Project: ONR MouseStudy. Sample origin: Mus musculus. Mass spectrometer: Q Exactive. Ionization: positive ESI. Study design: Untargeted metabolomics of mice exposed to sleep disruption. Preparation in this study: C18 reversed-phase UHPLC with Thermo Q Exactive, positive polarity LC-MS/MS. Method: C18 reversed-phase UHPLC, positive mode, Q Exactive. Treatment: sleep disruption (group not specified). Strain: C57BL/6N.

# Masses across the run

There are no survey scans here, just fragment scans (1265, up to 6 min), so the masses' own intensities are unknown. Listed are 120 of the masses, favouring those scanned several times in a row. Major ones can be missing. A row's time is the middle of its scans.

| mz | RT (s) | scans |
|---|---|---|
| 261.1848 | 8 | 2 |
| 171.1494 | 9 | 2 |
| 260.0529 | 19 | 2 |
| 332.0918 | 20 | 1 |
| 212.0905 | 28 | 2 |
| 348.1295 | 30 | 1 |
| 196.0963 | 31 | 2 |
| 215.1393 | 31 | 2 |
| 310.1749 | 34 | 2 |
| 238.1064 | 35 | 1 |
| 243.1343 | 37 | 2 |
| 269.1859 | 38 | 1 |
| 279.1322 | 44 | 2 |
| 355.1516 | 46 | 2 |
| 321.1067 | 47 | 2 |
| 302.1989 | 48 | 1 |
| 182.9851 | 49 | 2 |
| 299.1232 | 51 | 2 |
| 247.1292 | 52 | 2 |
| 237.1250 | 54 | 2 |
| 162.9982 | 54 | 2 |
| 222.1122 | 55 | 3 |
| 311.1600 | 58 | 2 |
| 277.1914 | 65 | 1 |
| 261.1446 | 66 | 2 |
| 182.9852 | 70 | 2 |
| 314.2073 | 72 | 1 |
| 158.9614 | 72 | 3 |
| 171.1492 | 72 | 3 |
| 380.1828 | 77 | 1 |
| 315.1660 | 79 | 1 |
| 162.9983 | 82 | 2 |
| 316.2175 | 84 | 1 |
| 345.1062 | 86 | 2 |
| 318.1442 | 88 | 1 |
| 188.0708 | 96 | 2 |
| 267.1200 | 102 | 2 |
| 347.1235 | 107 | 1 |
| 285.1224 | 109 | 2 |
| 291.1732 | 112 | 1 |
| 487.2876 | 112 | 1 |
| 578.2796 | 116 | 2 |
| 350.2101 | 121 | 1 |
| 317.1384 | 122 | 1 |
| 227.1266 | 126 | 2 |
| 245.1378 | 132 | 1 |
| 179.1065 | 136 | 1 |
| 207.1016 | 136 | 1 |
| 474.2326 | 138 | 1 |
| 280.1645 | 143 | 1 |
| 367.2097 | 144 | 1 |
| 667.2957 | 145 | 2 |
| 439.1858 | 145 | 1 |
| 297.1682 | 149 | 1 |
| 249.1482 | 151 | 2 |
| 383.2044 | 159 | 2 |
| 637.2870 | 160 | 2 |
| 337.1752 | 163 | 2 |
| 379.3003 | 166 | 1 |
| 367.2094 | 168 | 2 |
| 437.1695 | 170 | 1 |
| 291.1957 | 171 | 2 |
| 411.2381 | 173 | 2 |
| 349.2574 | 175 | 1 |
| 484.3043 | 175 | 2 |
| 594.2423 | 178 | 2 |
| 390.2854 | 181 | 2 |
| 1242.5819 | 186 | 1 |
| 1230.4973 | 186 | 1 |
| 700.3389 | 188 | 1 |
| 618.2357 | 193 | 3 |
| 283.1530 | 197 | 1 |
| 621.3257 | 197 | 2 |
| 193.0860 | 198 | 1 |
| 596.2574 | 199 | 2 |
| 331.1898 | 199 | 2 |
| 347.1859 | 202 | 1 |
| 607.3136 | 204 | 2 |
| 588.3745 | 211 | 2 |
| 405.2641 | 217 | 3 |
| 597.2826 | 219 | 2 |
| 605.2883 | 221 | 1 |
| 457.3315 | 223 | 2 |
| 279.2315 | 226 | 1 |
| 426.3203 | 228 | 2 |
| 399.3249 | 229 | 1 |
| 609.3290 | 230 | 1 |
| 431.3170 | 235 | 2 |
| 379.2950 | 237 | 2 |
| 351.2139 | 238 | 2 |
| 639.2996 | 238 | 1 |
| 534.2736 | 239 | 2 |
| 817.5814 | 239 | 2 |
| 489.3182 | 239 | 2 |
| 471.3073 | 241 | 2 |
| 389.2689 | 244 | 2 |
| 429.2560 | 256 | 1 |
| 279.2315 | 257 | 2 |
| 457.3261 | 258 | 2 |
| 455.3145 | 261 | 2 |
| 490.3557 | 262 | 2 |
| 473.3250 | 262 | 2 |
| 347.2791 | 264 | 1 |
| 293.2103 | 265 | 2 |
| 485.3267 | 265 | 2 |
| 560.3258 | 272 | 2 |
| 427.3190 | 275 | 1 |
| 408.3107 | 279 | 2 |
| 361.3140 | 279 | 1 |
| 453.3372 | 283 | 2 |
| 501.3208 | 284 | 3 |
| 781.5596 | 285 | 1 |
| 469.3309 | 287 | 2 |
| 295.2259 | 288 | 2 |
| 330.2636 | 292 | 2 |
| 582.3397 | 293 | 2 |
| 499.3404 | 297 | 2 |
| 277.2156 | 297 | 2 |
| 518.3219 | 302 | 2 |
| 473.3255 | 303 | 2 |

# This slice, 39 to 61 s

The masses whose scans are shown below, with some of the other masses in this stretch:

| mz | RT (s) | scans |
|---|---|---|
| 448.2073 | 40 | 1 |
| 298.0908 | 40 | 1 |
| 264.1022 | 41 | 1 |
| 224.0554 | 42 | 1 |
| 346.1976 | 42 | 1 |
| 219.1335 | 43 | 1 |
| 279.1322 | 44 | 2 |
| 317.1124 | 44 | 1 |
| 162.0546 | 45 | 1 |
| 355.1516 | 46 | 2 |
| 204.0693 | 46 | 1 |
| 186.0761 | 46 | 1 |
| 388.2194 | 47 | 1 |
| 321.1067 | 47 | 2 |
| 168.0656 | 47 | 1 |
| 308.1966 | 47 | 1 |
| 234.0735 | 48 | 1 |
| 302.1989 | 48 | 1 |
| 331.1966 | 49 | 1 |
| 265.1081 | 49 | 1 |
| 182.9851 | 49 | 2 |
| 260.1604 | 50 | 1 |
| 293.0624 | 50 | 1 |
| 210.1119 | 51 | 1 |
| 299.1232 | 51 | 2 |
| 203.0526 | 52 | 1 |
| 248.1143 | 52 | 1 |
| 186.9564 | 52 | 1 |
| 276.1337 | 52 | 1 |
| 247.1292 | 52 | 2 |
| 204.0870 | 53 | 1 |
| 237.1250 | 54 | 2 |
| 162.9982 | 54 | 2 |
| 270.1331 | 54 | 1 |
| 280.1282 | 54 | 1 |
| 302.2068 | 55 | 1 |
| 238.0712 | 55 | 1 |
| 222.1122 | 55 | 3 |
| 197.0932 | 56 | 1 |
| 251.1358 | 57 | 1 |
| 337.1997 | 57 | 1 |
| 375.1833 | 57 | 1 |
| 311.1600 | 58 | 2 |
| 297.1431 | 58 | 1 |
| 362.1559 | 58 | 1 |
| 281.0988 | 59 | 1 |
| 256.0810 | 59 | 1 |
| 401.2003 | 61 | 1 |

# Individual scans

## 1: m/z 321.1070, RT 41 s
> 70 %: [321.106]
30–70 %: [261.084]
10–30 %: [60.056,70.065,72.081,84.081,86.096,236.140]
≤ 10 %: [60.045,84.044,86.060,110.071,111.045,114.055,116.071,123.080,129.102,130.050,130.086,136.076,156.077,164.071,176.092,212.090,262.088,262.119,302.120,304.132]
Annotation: Small ions: 116.071 C5H10NO2+, 86.096 C5H12N+, 84.081 C5H10N+, 84.044 C4H6NO+, 72.081 C4H10N+, 70.065 C4H8N+. Commonly read as 86.096 (leucine or isoleucine immonium), 84.081 (lysine or pipecolate immonium), 70.065 (proline immonium), though other structures fit. No formula scored well. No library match.

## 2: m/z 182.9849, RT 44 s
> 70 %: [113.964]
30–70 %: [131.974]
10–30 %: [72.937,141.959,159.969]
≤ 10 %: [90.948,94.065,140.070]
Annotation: Likely inorganic or metal-containing ion.

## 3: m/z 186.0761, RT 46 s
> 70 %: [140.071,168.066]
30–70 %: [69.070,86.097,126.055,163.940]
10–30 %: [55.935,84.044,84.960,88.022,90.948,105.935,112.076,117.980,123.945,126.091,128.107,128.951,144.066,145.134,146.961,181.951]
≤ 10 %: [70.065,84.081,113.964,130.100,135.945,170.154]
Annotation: C8H12NO4+; most likely C8H11NO4 as [M+H]+. No structure assigned.
Assigned peaks: 168.066 = C8H10NO3+ loss of H2O | 144.066 = C6H10NO3+ loss of C2H2O | 140.071 = C7H10NO2+ loss of CH2O2 | 126.055 = C6H8NO2+ loss of C2H4O2 | 112.076 = C6H10NO+ loss of C2H2O3 | 86.097 = C5H12N+ loss of C3O4 | 84.081 = C5H10N+ | 84.044 = C4H6NO+ | 70.065 = C4H8N+ | 69.070 = C5H9+

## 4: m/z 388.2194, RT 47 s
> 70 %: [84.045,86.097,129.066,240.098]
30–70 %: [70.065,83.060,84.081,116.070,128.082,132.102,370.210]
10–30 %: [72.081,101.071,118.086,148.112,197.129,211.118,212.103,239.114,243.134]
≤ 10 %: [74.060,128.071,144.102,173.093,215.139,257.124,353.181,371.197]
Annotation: Tentatively Gln-Gln-Leu, CC(C)CC(NC(=O)C(CCC(N)=O)NC(=O)C(N)CCC(N)=O)C(=O)O or a related isomer (C16H29N5O6, [M+H]+). Likely class: Polypeptides.
Chance of each structure for C16H29N5O6 [M+H]+: Gln-Gln-Leu, CC(C)CC(NC(=O)C(CCC(N)=O)NC(=O)C(N)CCC(N)=O)C(=O)O 43% | Gln-Gln-Ile, CCC(C)C(NC(=O)C(CCC(N)=O)NC(=O)C(N)CCC(N)=O)C(=O)O 10% | something else 47%
Assigned peaks: 370.210 = C16H28N5O5+ loss of H2O | 353.181 = C16H25N4O5+ loss of H2O + NH3 | 257.124 = C10H17N4O4+ | 243.134 = C11H19N2O4+ | 240.098 = C10H14N3O4+ | 239.114 = C10H15N4O3+ | 215.139 = C10H19N2O3+ | 212.103 = C9H14N3O3+ | 197.129 = C10H17N2O2+ | 173.093 = C7H13N2O3+ | 148.112 = C10H14N+ | 144.102 = C7H14NO2+ | 132.102 = C6H14NO2+ | 129.066 = C5H9N2O2+ | 128.082 = C5H10N3O+ | 128.071 = C6H10NO2+ | 118.086 = C5H12NO2+ | 116.070 = C5H10NO2+ | 101.071 = C4H9N2O+ | 86.097 = C5H12N+ | 84.081 = C5H10N+ | 84.045 = C4H6NO+ | 83.060 = C4H7N2+ | 74.060 = C3H8NO+ | 72.081 = C4H10N+ | 70.065 = C4H8N+

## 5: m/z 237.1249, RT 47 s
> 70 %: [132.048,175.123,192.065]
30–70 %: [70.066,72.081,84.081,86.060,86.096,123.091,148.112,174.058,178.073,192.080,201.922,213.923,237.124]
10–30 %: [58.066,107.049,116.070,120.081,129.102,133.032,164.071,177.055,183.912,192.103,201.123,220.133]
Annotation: Best ion formula, uncertain: C12H17N2O3+. This scan alone may not settle the call.
Assigned peaks: 237.124 = C12H17N2O3+ precursor | 192.103 = C11H14NO2+ loss of CH3NO | 192.065 = C10H10NO3+ loss of C2H7N | 177.055 = C10H9O3+ loss of C2H8N2 | 175.123 = C11H15N2+ loss of CH2O3 | 164.071 = C9H10NO2+ loss of C3H7NO | 148.112 = C10H14N+ loss of C2H3NO3 | 129.102 = C6H13N2O+ | 123.091 = C7H11N2+ | 120.081 = C8H10N+ | 116.070 = C5H10NO2+ | 107.049 = C7H7O+ | 86.096 = C5H12N+ | 86.060 = C4H8NO+ | 84.081 = C5H10N+ | 72.081 = C4H10N+ | 70.066 = C4H8N+ | 58.066 = C3H8N+

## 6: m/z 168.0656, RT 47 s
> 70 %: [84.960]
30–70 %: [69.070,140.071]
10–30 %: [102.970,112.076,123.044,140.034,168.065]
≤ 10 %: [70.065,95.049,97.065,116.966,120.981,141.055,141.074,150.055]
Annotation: Appears at about the same time as scan 3, and the two masses fit one molecule, C8H11NO4, as [M+H]+ there and [M+H-H2O]+ here. That would make the ion C8H10NO3+.
Assigned peaks: 168.065 = C8H10NO3+ precursor | 150.055 = C8H8NO2+ loss of H2O | 141.055 = C7H9O3+ loss of HCN | 140.071 = C7H10NO2+ loss of CO | 140.034 = C6H6NO3+ loss of C2H4 | 123.044 = C7H7O2+ loss of CH3NO | 112.076 = C6H10NO+ loss of C2O2 | 97.065 = C6H9O+ loss of C2HNO2 | 95.049 = C6H7O+ loss of C2H3NO2 | 70.065 = C4H8N+ loss of C4H2O3 | 69.070 = C5H9+ loss of C3HNO3

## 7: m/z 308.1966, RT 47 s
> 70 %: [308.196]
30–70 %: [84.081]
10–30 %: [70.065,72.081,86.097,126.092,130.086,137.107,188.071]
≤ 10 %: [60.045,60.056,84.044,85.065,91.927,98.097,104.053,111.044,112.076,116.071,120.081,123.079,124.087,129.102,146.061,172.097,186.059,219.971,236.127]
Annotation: Best ion formula, uncertain: C16H26N3O3+. This scan alone may not settle the call.
Assigned peaks: 308.196 = C16H26N3O3+ precursor | 236.127 = C13H18NO3+ loss of C3H8N2 | 172.097 = C8H14NO3+ | 146.061 = C9H8NO+ | 137.107 = C8H13N2+ | 130.086 = C6H12NO2+ | 129.102 = C6H13N2O+ | 126.092 = C7H12NO+ | 124.087 = C6H10N3+ | 120.081 = C8H10N+ | 116.071 = C5H10NO2+ | 112.076 = C6H10NO+ | 111.044 = C6H7O2+ | 98.097 = C6H12N+ | 86.097 = C5H12N+ | 85.065 = C5H9O+ | 84.081 = C5H10N+ | 84.044 = C4H6NO+ | 72.081 = C4H10N+ | 70.065 = C4H8N+ | 60.045 = C2H6NO+

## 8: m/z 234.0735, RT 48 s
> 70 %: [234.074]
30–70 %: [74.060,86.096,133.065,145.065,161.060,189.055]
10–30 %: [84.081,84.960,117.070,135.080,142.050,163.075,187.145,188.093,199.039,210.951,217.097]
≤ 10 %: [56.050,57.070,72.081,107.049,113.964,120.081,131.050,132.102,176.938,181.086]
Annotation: C10H13NNaO4+; most likely C10H13NO4 as [M+Na]+. No structure assigned. Another ion of the same compound would help confirm this.
Assigned peaks: 234.074 = C10H13NNaO4+ precursor | 181.086 = C10H13O3+ loss of NNaO | 163.075 = C10H11O2+ loss of H2NNaO2 | 161.060 = C10H9O2+ | 145.065 = C10H9O+ | 142.050 = C6H8NO3+ loss of C4H5NaO | 135.080 = C9H11O+ loss of CH2NNaO3 | 133.065 = C9H9O+ | 131.050 = C9H7O+ | 120.081 = C8H10N+ | 117.070 = C9H9+ | 107.049 = C7H7O+ | 84.081 = C5H10N+ | 74.060 = C3H8NO+ | 72.081 = C4H10N+ | 57.070 = C4H9+ | 56.050 = C3H6N+

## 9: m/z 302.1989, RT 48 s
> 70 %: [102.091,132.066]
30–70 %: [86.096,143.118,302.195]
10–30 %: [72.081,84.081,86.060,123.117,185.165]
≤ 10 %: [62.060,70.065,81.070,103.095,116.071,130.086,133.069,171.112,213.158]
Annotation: Small ions: 123.117 C9H15+, 86.096 C5H12N+, 86.060 C4H8NO+, 84.081 C5H10N+, 72.081 C4H10N+, 70.065 C4H8N+. Commonly read as 86.096 (leucine or isoleucine immonium), though other structures fit. No formula scored well. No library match.

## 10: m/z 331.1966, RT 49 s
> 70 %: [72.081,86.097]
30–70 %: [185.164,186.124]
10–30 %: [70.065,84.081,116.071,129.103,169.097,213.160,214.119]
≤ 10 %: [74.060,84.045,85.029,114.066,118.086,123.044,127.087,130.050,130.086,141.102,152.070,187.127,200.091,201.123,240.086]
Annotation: Tentatively Asn-Val-Val, CC(C)C(NC(=O)C(NC(=O)C(N)CC(N)=O)C(C)C)C(=O)O or a related isomer (C14H26N4O5, [M+H]+). Likely class: Polypeptides.
Chance of each structure for C14H26N4O5 [M+H]+: Asn-Val-Val, CC(C)C(NC(=O)C(NC(=O)C(N)CC(N)=O)C(C)C)C(=O)O 37% | something else 63%
Assigned peaks: 214.119 = C9H16N3O3+ | 213.160 = C11H21N2O2+ | 201.123 = C9H17N2O3+ | 200.091 = C9H14NO4+ | 186.124 = C8H16N3O2+ | 185.164 = C10H21N2O+ | 169.097 = C8H13N2O2+ | 152.070 = C8H10NO2+ | 141.102 = C7H13N2O+ | 130.086 = C6H12NO2+ | 130.050 = C5H8NO3+ | 129.103 = C6H13N2O+ | 127.087 = C6H11N2O+ | 123.044 = C7H7O2+ | 118.086 = C5H12NO2+ | 116.071 = C5H10NO2+ | 114.066 = C4H8N3O+ | 86.097 = C5H12N+ | 85.029 = C4H5O2+ | 84.081 = C5H10N+ | 84.045 = C4H6NO+ | 74.060 = C3H8NO+ | 72.081 = C4H10N+ | 70.065 = C4H8N+

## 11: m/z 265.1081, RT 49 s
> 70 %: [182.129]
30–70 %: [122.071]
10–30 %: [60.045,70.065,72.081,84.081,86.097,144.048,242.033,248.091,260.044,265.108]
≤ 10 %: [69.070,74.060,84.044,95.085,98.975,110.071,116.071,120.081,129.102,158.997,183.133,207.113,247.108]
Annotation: Small ions: 86.097 C5H12N+, 84.081 C5H10N+, 84.044 C4H6NO+, 74.060 C3H8NO+, 72.081 C4H10N+, 70.065 C4H8N+, 60.045 C2H6NO+. Commonly read as 86.097 (leucine or isoleucine immonium), 84.081 (lysine or pipecolate immonium), 70.065 (proline immonium), though other structures fit. No formula scored well. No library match.

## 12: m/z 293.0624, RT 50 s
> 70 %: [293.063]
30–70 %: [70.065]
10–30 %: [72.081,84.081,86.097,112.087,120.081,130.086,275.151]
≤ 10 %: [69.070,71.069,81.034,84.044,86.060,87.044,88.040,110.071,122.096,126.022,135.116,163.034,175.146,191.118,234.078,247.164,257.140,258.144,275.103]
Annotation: Small ions: 88.040 C3H6NO2+, 86.097 C5H12N+, 86.060 C4H8NO+, 84.081 C5H10N+, 72.081 C4H10N+, 70.065 C4H8N+. Commonly read as 86.097 (leucine or isoleucine immonium), 84.081 (lysine or pipecolate immonium), 70.065 (proline immonium), though other structures fit. No formula scored well. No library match.

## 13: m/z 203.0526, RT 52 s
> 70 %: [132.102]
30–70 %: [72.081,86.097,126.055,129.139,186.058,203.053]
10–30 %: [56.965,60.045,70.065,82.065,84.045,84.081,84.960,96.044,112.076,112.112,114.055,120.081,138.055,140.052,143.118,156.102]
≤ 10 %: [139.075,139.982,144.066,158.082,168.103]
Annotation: Best ion formula, uncertain: C4H7N6O4+. Possibly formed in the source. Much of the strong signal is not assigned to this ion.

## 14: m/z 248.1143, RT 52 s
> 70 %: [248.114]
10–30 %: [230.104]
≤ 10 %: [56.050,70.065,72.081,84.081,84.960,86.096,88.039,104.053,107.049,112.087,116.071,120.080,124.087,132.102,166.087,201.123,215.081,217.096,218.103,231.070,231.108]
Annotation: Best ion formula, uncertain: C10H18NO6+. This scan alone may not settle the call.
Chance of each structure for C10H17NO6 [M+H]+: O=C(O)C1CCCN1C1OCC(O)C(O)C1O 6% | O=C(O)C1CCCN1C1OC(CO)C(O)C1O (in silico) 4% | O=C(OC1C(CO)OC(O)C1O)C1CCCN1 3% | something else 87%
Assigned peaks: 248.114 = C10H18NO6+ precursor | 230.104 = C10H16NO5+ loss of H2O | 218.103 = C9H16NO5+ loss of CH2O | 166.087 = C9H12NO2+ | 132.102 = C6H14NO2+ | 120.080 = C8H10N+ | 116.071 = C5H10NO2+ | 107.049 = C7H7O+ | 88.039 = C3H6NO2+ | 86.096 = C5H12N+ | 84.081 = C5H10N+ | 72.081 = C4H10N+ | 70.065 = C4H8N+ | 56.050 = C3H6N+

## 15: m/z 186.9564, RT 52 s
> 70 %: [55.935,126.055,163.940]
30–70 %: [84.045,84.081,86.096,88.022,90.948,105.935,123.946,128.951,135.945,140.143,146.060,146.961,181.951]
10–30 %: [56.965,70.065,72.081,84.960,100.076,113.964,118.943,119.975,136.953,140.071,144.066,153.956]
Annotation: Likely iron adduct ion: FeC4H5NO4+.

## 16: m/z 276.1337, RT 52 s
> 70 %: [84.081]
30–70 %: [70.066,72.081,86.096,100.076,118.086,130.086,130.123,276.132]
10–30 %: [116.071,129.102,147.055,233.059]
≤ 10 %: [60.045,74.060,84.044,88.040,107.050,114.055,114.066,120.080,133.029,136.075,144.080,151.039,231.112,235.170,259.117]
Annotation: Best ion formula, uncertain: C14H18N3O3+. Another ion of the same compound would help confirm this.
Assigned peaks: 276.132 = C14H18N3O3+ precursor | 231.112 = C13H15N2O2+ loss of CH3NO | 151.039 = C8H7O3+ | 147.055 = C8H7N2O+ | 144.080 = C10H10N+ | 136.075 = C8H10NO+ | 133.029 = C8H5O2+ | 130.086 = C6H12NO2+ | 129.102 = C6H13N2O+ | 120.080 = C8H10N+ | 118.086 = C5H12NO2+ | 116.071 = C5H10NO2+ | 114.066 = C4H8N3O+ | 114.055 = C5H8NO2+ | 107.050 = C7H7O+ | 100.076 = C5H10NO+ | 88.040 = C3H6NO2+ | 86.096 = C5H12N+ | 84.081 = C5H10N+ | 84.044 = C4H6NO+ | 74.060 = C3H8NO+ | 72.081 = C4H10N+ | 70.066 = C4H8N+ | 60.045 = C2H6NO+

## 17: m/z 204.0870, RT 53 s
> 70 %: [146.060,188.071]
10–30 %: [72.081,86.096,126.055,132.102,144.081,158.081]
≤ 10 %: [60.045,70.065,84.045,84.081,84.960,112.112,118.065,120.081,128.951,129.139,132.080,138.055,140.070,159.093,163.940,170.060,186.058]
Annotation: Best ion formula, uncertain: C8H14NO5+. This scan alone may not settle the call. Much of the strong signal is not assigned to this ion.

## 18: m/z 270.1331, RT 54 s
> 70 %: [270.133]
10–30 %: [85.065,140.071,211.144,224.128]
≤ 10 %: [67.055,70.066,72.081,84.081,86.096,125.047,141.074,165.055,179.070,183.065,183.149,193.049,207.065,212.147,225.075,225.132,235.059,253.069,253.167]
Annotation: Mass differences fit CH2O2 to 224.128, C8H13NO5 to 67.055. Small ions: 86.096 C5H12N+, 84.081 C5H10N+, 72.081 C4H10N+, 70.066 C4H8N+, 67.055 C5H7+. No formula scored well. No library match.

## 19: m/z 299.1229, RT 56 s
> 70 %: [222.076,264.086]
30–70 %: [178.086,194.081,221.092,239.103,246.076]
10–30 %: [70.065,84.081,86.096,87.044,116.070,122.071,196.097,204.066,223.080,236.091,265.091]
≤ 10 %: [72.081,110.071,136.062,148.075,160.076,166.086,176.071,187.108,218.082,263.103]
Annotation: Best ion formula, uncertain: C13H19N2O6+.
Chance of each structure for C13H15NO6 [M+NH4]+: O=C(O)CCc1cc(O)c2n(c1=O)C(C(=O)O)CCC2 16% | something else 84%
Assigned peaks: 264.086 = C13H14NO5+ loss of H2O + NH3 | 263.103 = C13H15N2O4+ loss of 2 H2O | 246.076 = C13H12NO4+ loss of 2 H2O + NH3 | 239.103 = C11H15N2O4+ loss of C2H4O2 | 236.091 = C12H14NO4+ loss of CH5NO2 | 222.076 = C11H12NO4+ loss of C2H7NO2 | 221.092 = C11H13N2O3+ loss of C2H6O3 | 218.082 = C12H12NO3+ | 204.066 = C11H10NO3+ | 196.097 = C10H14NO3+ | 194.081 = C10H12NO3+ | 187.108 = C8H15N2O3+ | 178.086 = C10H12NO2+ | 176.071 = C10H10NO2+ | 166.086 = C9H12NO2+ | 160.076 = C10H10NO+ | 148.075 = C9H10NO+ | 116.070 = C5H10NO2+ | 87.044 = C4H7O2+ | 86.096 = C5H12N+ | 84.081 = C5H10N+ | 72.081 = C4H10N+ | 70.065 = C4H8N+

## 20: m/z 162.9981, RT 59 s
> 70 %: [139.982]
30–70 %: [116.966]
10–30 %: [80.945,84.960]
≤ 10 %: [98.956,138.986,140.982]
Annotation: Likely inorganic or metal-containing ion.

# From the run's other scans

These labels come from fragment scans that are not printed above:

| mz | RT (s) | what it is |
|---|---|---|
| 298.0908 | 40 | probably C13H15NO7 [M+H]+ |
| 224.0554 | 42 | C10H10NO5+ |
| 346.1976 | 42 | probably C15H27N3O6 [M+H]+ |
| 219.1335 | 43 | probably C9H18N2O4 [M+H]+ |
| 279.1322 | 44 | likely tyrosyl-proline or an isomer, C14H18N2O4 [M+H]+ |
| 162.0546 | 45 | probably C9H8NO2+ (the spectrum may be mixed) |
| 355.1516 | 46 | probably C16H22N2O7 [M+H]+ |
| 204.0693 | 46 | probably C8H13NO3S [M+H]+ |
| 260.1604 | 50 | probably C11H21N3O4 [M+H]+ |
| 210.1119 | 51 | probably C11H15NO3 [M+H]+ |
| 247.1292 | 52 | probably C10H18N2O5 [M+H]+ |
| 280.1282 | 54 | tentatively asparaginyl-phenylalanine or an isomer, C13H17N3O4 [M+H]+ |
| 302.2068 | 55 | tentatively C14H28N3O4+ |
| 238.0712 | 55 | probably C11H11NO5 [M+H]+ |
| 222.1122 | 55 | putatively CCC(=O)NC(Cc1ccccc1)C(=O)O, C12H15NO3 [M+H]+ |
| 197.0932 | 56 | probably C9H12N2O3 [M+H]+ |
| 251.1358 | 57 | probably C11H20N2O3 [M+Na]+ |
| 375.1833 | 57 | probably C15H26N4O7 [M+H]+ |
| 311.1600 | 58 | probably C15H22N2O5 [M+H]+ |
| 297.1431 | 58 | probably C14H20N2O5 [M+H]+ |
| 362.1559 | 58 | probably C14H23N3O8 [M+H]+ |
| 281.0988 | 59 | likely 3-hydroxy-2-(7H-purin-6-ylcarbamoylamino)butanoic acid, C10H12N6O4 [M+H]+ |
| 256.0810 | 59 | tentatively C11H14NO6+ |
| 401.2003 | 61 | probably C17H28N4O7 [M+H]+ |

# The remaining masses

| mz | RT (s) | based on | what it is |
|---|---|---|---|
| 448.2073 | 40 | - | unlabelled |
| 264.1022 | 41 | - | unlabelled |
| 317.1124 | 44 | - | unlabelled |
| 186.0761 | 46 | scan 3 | probably C8H11NO4 [M+H]+ |
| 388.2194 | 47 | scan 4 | tentatively Gln-Gln-Leu or an isomer, C16H29N5O6 [M+H]+ |
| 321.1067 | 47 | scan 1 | unlabelled |
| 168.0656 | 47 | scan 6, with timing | probably [M+H-H2O]+ of the molecule that gives 186.0761 (C8H11NO4) |
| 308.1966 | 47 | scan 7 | tentatively C16H26N3O3+ |
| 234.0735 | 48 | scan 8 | probably C10H13NO4 [M+Na]+ |
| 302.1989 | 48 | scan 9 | unlabelled |
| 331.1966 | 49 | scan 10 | tentatively Asn-Val-Val or an isomer, C14H26N4O5 [M+H]+ |
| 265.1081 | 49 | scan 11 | unlabelled |
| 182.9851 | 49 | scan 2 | probably an inorganic or metal-containing ion |
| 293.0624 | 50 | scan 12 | unlabelled |
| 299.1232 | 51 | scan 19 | tentatively C13H19N2O6+ |
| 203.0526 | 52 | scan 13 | tentatively C4H7N6O4+ (the spectrum may be mixed) |
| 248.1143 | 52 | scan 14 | tentatively C10H18NO6+ |
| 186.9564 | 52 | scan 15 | probably an iron adduct ion |
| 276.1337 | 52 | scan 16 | tentatively C14H18N3O3+ |
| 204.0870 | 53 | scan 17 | tentatively C8H14NO5+ (the spectrum may be mixed) |
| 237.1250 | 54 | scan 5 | tentatively C12H17N2O3+ |
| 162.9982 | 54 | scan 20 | probably an inorganic or metal-containing ion |
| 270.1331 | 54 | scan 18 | unlabelled |
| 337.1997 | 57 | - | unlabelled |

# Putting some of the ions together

- At 46 s, 2 masses probably come from one molecule, C8H11NO4: 186.0761 [M+H]+ and 168.0656 [M+H-H2O]+.